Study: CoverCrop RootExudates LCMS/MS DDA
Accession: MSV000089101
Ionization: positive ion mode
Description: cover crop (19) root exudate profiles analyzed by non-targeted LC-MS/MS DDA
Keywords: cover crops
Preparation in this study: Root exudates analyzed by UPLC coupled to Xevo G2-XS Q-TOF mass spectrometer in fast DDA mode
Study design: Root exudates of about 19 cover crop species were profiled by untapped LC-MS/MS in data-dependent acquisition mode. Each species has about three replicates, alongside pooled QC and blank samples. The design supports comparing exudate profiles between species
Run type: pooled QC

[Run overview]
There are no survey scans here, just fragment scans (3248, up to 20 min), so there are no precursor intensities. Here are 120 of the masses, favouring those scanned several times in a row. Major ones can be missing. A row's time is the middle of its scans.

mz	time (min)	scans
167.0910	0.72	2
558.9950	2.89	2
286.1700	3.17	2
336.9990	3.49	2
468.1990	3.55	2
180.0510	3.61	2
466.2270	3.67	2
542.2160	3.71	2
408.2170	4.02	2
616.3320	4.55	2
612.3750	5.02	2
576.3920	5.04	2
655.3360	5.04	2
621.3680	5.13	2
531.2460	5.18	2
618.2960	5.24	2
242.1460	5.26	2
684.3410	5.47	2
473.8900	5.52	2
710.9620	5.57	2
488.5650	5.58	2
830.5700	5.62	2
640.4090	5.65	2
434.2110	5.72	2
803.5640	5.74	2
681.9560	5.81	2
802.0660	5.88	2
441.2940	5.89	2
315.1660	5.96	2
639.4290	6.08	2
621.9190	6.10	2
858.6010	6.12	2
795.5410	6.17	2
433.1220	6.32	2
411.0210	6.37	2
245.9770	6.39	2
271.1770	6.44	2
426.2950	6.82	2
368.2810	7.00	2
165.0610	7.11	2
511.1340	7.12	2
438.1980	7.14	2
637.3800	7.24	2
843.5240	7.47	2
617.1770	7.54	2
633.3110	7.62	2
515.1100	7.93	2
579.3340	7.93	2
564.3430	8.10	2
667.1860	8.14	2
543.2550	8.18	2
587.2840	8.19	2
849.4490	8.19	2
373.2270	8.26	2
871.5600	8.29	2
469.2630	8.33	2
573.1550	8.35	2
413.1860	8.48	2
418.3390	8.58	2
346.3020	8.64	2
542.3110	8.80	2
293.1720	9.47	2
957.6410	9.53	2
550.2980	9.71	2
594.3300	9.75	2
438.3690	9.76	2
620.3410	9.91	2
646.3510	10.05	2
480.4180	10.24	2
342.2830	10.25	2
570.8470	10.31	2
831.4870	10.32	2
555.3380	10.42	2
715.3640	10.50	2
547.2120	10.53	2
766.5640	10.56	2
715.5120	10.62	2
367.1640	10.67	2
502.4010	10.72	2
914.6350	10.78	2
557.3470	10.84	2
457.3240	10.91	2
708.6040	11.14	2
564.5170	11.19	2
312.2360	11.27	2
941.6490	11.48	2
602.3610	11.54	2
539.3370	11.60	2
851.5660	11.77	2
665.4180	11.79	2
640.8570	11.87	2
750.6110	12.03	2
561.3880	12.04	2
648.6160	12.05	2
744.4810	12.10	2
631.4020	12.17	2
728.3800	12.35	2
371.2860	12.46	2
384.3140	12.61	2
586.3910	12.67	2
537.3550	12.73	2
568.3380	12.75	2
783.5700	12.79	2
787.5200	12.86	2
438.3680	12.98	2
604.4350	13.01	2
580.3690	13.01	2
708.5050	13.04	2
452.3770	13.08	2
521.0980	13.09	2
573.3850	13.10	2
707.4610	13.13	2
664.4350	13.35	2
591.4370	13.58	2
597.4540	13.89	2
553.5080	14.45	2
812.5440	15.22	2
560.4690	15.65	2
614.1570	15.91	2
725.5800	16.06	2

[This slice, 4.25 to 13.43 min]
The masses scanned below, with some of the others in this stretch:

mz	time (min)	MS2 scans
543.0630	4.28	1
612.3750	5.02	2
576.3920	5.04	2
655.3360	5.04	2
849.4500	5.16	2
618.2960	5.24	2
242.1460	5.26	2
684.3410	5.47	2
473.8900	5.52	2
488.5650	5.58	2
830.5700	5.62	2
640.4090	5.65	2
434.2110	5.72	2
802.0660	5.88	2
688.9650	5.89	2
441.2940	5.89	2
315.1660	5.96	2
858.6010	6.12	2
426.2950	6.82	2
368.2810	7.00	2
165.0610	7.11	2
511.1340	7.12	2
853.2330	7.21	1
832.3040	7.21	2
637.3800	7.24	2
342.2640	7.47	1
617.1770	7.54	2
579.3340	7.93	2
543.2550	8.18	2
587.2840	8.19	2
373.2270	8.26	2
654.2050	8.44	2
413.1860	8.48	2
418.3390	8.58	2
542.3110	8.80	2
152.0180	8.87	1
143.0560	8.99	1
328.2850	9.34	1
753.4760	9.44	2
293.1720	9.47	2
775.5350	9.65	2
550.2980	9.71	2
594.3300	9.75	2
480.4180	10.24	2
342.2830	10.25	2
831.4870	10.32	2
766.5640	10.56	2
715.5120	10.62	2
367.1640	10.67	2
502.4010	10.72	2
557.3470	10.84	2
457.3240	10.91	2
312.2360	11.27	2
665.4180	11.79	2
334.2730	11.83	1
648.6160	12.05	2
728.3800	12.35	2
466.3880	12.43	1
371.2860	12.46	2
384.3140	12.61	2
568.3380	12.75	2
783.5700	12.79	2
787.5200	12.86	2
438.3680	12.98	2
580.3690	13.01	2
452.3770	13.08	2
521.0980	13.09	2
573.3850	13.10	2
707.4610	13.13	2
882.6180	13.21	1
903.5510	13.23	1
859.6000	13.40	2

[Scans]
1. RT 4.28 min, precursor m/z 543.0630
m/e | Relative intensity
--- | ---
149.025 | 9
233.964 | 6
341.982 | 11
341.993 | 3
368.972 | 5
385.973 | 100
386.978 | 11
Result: Reads as inorganic or metal-containing ion. Confidence 0.80.

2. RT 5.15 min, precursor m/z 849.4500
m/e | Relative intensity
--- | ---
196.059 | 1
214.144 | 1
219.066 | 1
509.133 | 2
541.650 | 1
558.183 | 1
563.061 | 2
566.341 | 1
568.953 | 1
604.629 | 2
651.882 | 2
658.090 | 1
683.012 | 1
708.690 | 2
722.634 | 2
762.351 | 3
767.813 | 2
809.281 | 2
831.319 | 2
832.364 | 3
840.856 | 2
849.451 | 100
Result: Best ion formula, uncertain: C36H74KO19+. Another ion of the same compound would help confirm this.

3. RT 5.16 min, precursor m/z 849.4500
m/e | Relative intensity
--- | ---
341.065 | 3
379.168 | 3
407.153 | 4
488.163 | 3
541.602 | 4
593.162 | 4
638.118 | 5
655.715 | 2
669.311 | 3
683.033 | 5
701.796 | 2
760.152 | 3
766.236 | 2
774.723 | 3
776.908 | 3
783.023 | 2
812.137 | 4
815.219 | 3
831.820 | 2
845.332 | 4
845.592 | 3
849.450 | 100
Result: Best ion formula, uncertain: C36H74KO19+. Another ion of the same compound would help confirm this.

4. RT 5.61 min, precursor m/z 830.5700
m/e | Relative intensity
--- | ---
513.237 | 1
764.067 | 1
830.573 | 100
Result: Best ion formula, uncertain: C48H81NO8P+. This scan alone may not settle the call.

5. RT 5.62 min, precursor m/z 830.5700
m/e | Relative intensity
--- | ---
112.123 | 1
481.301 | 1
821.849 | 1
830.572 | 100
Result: Best ion formula, uncertain: C48H81NO8P+.

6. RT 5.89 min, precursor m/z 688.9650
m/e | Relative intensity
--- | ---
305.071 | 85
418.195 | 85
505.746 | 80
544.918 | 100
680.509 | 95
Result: Reads as inorganic or metal-containing ion. Confidence 0.65.

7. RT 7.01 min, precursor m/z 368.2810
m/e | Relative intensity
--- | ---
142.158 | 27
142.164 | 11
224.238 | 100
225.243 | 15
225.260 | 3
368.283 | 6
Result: Best ion formula, uncertain: C21H38NO4+. Confidence 0.60.
Assigned peaks: 142.158 C9H20N+ | 224.238 C15H30N+ | 368.283 C21H38NO4+ precursor

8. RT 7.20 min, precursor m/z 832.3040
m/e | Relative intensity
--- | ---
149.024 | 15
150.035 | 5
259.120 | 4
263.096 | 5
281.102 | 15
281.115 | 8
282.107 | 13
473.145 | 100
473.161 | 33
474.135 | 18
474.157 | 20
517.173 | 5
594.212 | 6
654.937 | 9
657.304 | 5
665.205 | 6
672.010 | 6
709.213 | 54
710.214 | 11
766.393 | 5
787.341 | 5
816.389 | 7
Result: Best ion formula, uncertain: C40H50NO18+. This scan alone may not settle the call. Confidence 0.80.
Assigned peaks: 149.024 C8H5O3+ | 281.102 C14H17O6+ | 281.115 C18H17O3+ | 473.145 C24H25O10+ | 594.212 C28H36NO13+ | 657.304 C39H45O9+ | 665.205 C31H37O16+

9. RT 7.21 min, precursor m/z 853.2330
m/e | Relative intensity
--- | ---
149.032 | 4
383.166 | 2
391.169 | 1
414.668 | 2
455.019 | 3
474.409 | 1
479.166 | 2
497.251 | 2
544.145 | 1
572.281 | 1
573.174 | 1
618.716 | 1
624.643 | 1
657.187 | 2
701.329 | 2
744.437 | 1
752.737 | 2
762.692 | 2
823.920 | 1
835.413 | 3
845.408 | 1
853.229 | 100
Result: Best ion formula, uncertain: C40H46KO18+. Another ion of the same compound would help confirm this.

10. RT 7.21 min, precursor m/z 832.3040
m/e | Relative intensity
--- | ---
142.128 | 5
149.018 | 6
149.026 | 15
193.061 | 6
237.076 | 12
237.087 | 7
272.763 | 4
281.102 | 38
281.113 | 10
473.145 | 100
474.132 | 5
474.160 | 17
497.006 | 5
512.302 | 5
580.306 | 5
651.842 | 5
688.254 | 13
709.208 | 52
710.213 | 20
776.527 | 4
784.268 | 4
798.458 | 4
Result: C40H50NO18+; most likely C40H46O18 as [M+NH4]+. No structure assigned. This scan alone may not settle the call. Confidence 0.76.
Assigned peaks: 237.076 C12H13O5+ | 281.102 C14H17O6+ | 473.145 C24H25O10+ | 474.132 C12H28NO18+ | 474.160 C20H28NO12+ | 688.254 C34H42NO14+
Structure candidates for C40H46O18 [M+NH4]+, most likely first: O=C(OCCOCCO)c1ccc(C(=O)OCCOCCOC(=O)c2ccc(C(=O)OCCOCCOC(=O)c3ccc(C(=O)OCCOCCO)cc3)cc2)cc1, p=27% | O=C(OCCOCCOCCO)c1ccc(C(=O)OCCOC(=O)c2ccc(C(=O)OCCOC(=O)c3ccc(C(=O)OCCOCCOCCO)cc3)cc2)cc1 (in silico), p=3% | not listed, p=70%

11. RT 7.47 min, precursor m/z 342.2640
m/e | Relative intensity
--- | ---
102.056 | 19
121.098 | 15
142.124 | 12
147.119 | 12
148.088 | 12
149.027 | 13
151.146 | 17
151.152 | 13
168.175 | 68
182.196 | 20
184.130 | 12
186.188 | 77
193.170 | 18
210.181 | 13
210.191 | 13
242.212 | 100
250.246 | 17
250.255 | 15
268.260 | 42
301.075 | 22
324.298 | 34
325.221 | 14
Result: Best ion formula, uncertain: C19H36NO4+.

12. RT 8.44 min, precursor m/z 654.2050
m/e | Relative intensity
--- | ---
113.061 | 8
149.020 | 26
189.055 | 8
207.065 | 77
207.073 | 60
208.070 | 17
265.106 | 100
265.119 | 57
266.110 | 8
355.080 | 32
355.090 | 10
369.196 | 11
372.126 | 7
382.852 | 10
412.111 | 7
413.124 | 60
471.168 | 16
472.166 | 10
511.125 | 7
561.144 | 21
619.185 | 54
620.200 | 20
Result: Best ion formula, uncertain: C29H36NO16+. Another ion of the same compound would help confirm this. Confidence 0.54.
Assigned peaks: 189.055 C11H9O3+ | 207.065 C11H11O4+ | 265.106 C14H17O5+ | 355.080 C19H15O7+ | 412.111 C14H22NO13+ | 413.124 C22H21O8+ | 472.166 C17H30NO14+ | 561.144 C23H29O16+

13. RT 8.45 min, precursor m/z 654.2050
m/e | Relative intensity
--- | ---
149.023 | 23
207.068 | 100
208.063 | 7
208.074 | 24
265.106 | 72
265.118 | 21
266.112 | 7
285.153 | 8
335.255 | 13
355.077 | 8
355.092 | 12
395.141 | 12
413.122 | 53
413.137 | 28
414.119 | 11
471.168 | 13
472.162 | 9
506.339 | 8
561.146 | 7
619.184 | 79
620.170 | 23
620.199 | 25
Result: Best ion formula, uncertain: C29H36NO16+. Another ion of the same compound would help confirm this. Confidence 0.67.
Assigned peaks: 149.023 C8H5O3+ | 208.074 C14H10NO+ | 265.106 C14H17O5+ | 285.153 C11H25O8+ | 395.141 C12H27O14+ | 413.122 C22H21O8+ | 413.137 C26H21O5+ | 414.119 C21H20NO8+ | 561.146 C23H29O16+

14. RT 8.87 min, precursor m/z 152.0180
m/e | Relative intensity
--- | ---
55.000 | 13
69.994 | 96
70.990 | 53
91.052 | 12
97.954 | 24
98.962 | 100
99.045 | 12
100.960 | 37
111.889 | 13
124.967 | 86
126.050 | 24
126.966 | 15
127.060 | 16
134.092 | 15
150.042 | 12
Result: Reads as inorganic or metal-containing ion. Confidence 0.80.

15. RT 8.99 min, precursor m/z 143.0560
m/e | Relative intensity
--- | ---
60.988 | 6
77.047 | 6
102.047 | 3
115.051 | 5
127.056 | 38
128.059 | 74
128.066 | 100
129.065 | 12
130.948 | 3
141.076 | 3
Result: Best ion formula, uncertain: C4H7N4O2+. This scan alone may not settle the call. Much of the strong signal is not assigned to this ion.

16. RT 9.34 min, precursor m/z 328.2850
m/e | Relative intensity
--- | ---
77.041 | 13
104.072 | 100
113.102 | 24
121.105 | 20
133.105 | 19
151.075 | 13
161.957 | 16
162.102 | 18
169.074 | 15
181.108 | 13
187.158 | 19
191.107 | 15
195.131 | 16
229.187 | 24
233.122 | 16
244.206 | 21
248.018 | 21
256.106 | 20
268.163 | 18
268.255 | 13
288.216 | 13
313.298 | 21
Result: Best ion formula, uncertain: C19H38NO3+. This scan alone may not settle the call.

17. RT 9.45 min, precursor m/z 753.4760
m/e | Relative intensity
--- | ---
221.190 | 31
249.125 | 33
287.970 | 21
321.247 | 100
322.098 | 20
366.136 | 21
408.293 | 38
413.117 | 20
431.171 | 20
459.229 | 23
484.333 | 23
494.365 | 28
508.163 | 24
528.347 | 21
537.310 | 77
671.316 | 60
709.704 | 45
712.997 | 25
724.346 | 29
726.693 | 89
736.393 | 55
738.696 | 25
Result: Best ion formula, uncertain: C36H74KO13+. Another ion of the same compound would help confirm this.

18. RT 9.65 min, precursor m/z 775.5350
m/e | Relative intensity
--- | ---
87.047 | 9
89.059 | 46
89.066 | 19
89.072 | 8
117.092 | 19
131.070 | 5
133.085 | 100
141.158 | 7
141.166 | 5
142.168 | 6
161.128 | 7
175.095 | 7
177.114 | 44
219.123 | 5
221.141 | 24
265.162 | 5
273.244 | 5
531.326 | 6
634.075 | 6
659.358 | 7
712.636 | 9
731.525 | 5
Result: Best ion formula, uncertain: C38H79O15+. Another ion of the same compound would help confirm this. Confidence 0.51.
Assigned peaks: 89.059 C4H9O2+ | 117.092 C6H13O2+ | 131.070 C6H11O3+ | 133.085 C6H13O3+ | 219.123 C10H19O5+ | 273.244 C16H33O3+

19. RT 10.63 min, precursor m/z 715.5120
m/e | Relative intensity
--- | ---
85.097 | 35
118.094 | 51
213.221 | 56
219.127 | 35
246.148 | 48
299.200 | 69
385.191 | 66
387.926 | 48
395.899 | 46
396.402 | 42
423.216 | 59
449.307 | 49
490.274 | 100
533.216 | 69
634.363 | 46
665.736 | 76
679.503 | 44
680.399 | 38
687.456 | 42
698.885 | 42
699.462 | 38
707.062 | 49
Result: Best ion formula, uncertain: C39H73NO8P+. What was isolated is the M+1 isotope of that ion.

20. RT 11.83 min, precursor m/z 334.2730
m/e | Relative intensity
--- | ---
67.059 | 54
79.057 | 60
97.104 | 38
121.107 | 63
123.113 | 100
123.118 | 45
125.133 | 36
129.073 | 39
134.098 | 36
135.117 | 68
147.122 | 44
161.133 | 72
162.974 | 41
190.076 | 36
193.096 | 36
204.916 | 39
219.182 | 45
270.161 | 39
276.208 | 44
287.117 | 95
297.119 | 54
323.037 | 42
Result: Best ion formula, uncertain: C21H36NO2+.

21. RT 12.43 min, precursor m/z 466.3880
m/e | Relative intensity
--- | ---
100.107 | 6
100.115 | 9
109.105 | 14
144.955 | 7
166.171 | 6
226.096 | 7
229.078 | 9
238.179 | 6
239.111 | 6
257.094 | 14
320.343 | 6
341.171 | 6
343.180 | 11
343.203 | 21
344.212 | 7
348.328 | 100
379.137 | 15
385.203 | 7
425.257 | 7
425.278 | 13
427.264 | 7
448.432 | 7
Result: Best ion formula, uncertain: C28H52NO4+. Confidence 0.60.
Assigned peaks: 238.179 C14H24NO2+ | 348.328 C23H42NO+

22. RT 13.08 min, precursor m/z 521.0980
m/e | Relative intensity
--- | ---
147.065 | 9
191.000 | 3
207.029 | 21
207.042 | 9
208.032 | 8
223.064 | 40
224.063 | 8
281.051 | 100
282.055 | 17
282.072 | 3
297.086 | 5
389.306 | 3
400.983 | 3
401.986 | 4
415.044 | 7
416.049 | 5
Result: Reads as siloxane background ion. Confidence 0.95.

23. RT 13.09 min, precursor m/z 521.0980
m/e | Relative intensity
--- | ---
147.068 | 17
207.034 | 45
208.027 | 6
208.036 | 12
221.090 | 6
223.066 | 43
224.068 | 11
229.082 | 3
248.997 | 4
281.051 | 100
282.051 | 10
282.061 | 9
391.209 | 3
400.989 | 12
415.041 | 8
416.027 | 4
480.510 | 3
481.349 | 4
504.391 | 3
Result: Reads as siloxane background ion. Confidence 0.95.

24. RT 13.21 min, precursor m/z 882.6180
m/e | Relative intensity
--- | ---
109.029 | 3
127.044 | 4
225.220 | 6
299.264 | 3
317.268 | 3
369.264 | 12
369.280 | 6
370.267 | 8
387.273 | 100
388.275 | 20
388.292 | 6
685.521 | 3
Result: C45H88NO15+; most likely C45H84O15 as [M+NH4]+. No structure assigned. Confidence 0.72.
Assigned peaks: 225.220 C15H29O+ | 369.264 C21H37O5+ | 369.280 C25H37O2+ | 387.273 C21H39O6+

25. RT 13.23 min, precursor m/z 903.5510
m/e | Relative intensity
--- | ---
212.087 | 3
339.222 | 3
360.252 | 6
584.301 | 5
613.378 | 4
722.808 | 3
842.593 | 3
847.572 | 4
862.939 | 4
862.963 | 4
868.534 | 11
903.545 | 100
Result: Comes out with scan 24, and together they fit one molecule, C45H84O15, as [M+NH4]+ there and [M+K]+ here. So this ion is probably C45H84KO15+.
Assigned peaks: 613.378 C29H57O13+ | 847.572 C45H83O14+ | 903.545 C45H84KO15+ precursor

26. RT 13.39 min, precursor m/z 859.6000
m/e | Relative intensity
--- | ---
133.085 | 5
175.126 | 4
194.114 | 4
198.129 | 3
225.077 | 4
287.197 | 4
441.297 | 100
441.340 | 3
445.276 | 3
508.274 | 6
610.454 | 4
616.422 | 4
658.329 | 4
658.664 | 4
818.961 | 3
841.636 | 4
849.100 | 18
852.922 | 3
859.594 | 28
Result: Best ion formula, uncertain: C52H84NaO8+. This scan alone may not settle the call. Confidence 0.88.
Assigned peaks: 225.077 C11H13O5+ | 287.197 C17H28NaO2+

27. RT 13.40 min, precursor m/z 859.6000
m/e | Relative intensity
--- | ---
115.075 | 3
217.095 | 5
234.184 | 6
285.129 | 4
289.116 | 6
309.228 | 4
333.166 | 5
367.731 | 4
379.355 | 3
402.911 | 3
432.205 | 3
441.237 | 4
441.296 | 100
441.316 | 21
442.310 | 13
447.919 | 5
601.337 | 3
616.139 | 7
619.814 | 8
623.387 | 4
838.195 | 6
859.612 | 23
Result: Ion formula C52H84NaO8+; adduct and structure open. This scan alone may not settle the call. Confidence 0.91.
Assigned peaks: 623.387 C36H56NaO7+ | 859.612 C52H84NaO8+ precursor

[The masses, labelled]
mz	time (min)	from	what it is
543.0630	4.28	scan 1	probably an inorganic or metal-containing ion
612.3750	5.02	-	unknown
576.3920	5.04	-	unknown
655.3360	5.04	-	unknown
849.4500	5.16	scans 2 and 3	tentatively C36H74KO19+
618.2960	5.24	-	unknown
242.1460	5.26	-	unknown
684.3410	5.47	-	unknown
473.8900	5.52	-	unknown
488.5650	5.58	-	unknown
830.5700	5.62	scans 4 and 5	tentatively C48H81NO8P+
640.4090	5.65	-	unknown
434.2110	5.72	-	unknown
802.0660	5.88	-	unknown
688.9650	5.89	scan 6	probably an inorganic or metal-containing ion
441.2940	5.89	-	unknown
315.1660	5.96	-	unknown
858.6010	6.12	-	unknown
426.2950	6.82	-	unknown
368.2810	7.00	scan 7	tentatively C21H38NO4+
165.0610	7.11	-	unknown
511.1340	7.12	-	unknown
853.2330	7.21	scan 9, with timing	probably [M+K]+ of the molecule that gives 832.3040 (C40H46O18)
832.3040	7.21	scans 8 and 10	probably C40H46O18 [M+NH4]+
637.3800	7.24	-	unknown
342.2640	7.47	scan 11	tentatively C19H36NO4+
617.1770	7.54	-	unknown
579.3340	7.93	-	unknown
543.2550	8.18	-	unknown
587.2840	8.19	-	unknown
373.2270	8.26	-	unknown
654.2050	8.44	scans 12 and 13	tentatively C29H36NO16+
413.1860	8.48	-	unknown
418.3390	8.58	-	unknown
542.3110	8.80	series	likely a PEG-type polymer or detergent, in a series with steps of C2H4O
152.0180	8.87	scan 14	probably an inorganic or metal-containing ion
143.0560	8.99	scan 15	tentatively C4H7N4O2+ (the spectrum may be mixed)
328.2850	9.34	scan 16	tentatively C19H38NO3+
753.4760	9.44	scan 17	tentatively C36H74KO13+
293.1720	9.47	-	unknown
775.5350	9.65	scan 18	tentatively C38H79O15+
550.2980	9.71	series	likely a PEG-type polymer or detergent, in a series with steps of C2H4O
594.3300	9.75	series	likely a PEG-type polymer or detergent, in a series with steps of C2H4O
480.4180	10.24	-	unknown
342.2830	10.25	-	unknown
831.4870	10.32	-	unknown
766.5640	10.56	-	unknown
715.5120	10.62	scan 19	perhaps an isotope peak of C39H73NO8P+
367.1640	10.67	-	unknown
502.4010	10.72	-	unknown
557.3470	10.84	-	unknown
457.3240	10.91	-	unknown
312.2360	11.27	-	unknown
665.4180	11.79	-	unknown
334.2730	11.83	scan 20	tentatively C21H36NO2+
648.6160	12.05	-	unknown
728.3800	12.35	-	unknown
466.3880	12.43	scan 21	tentatively C28H52NO4+
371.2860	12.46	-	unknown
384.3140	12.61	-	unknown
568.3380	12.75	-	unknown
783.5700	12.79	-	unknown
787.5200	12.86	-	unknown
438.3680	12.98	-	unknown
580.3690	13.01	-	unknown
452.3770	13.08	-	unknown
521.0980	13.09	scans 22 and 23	probably a siloxane background ion
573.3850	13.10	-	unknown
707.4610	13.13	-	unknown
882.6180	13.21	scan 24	probably C45H84O15 [M+NH4]+
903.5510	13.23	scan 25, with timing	probably [M+K]+ of the molecule that gives 882.6180 (C45H84O15)
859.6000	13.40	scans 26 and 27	tentatively C52H84NaO8+

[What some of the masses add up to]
- At 7.21 min, 2 masses probably come from one molecule, C40H46O18: 832.3040 [M+NH4]+ and 853.2330 [M+K]+.
- At 13.21 min, 2 masses probably come from one molecule, C45H84O15: 882.6180 [M+NH4]+ and 903.5510 [M+K]+.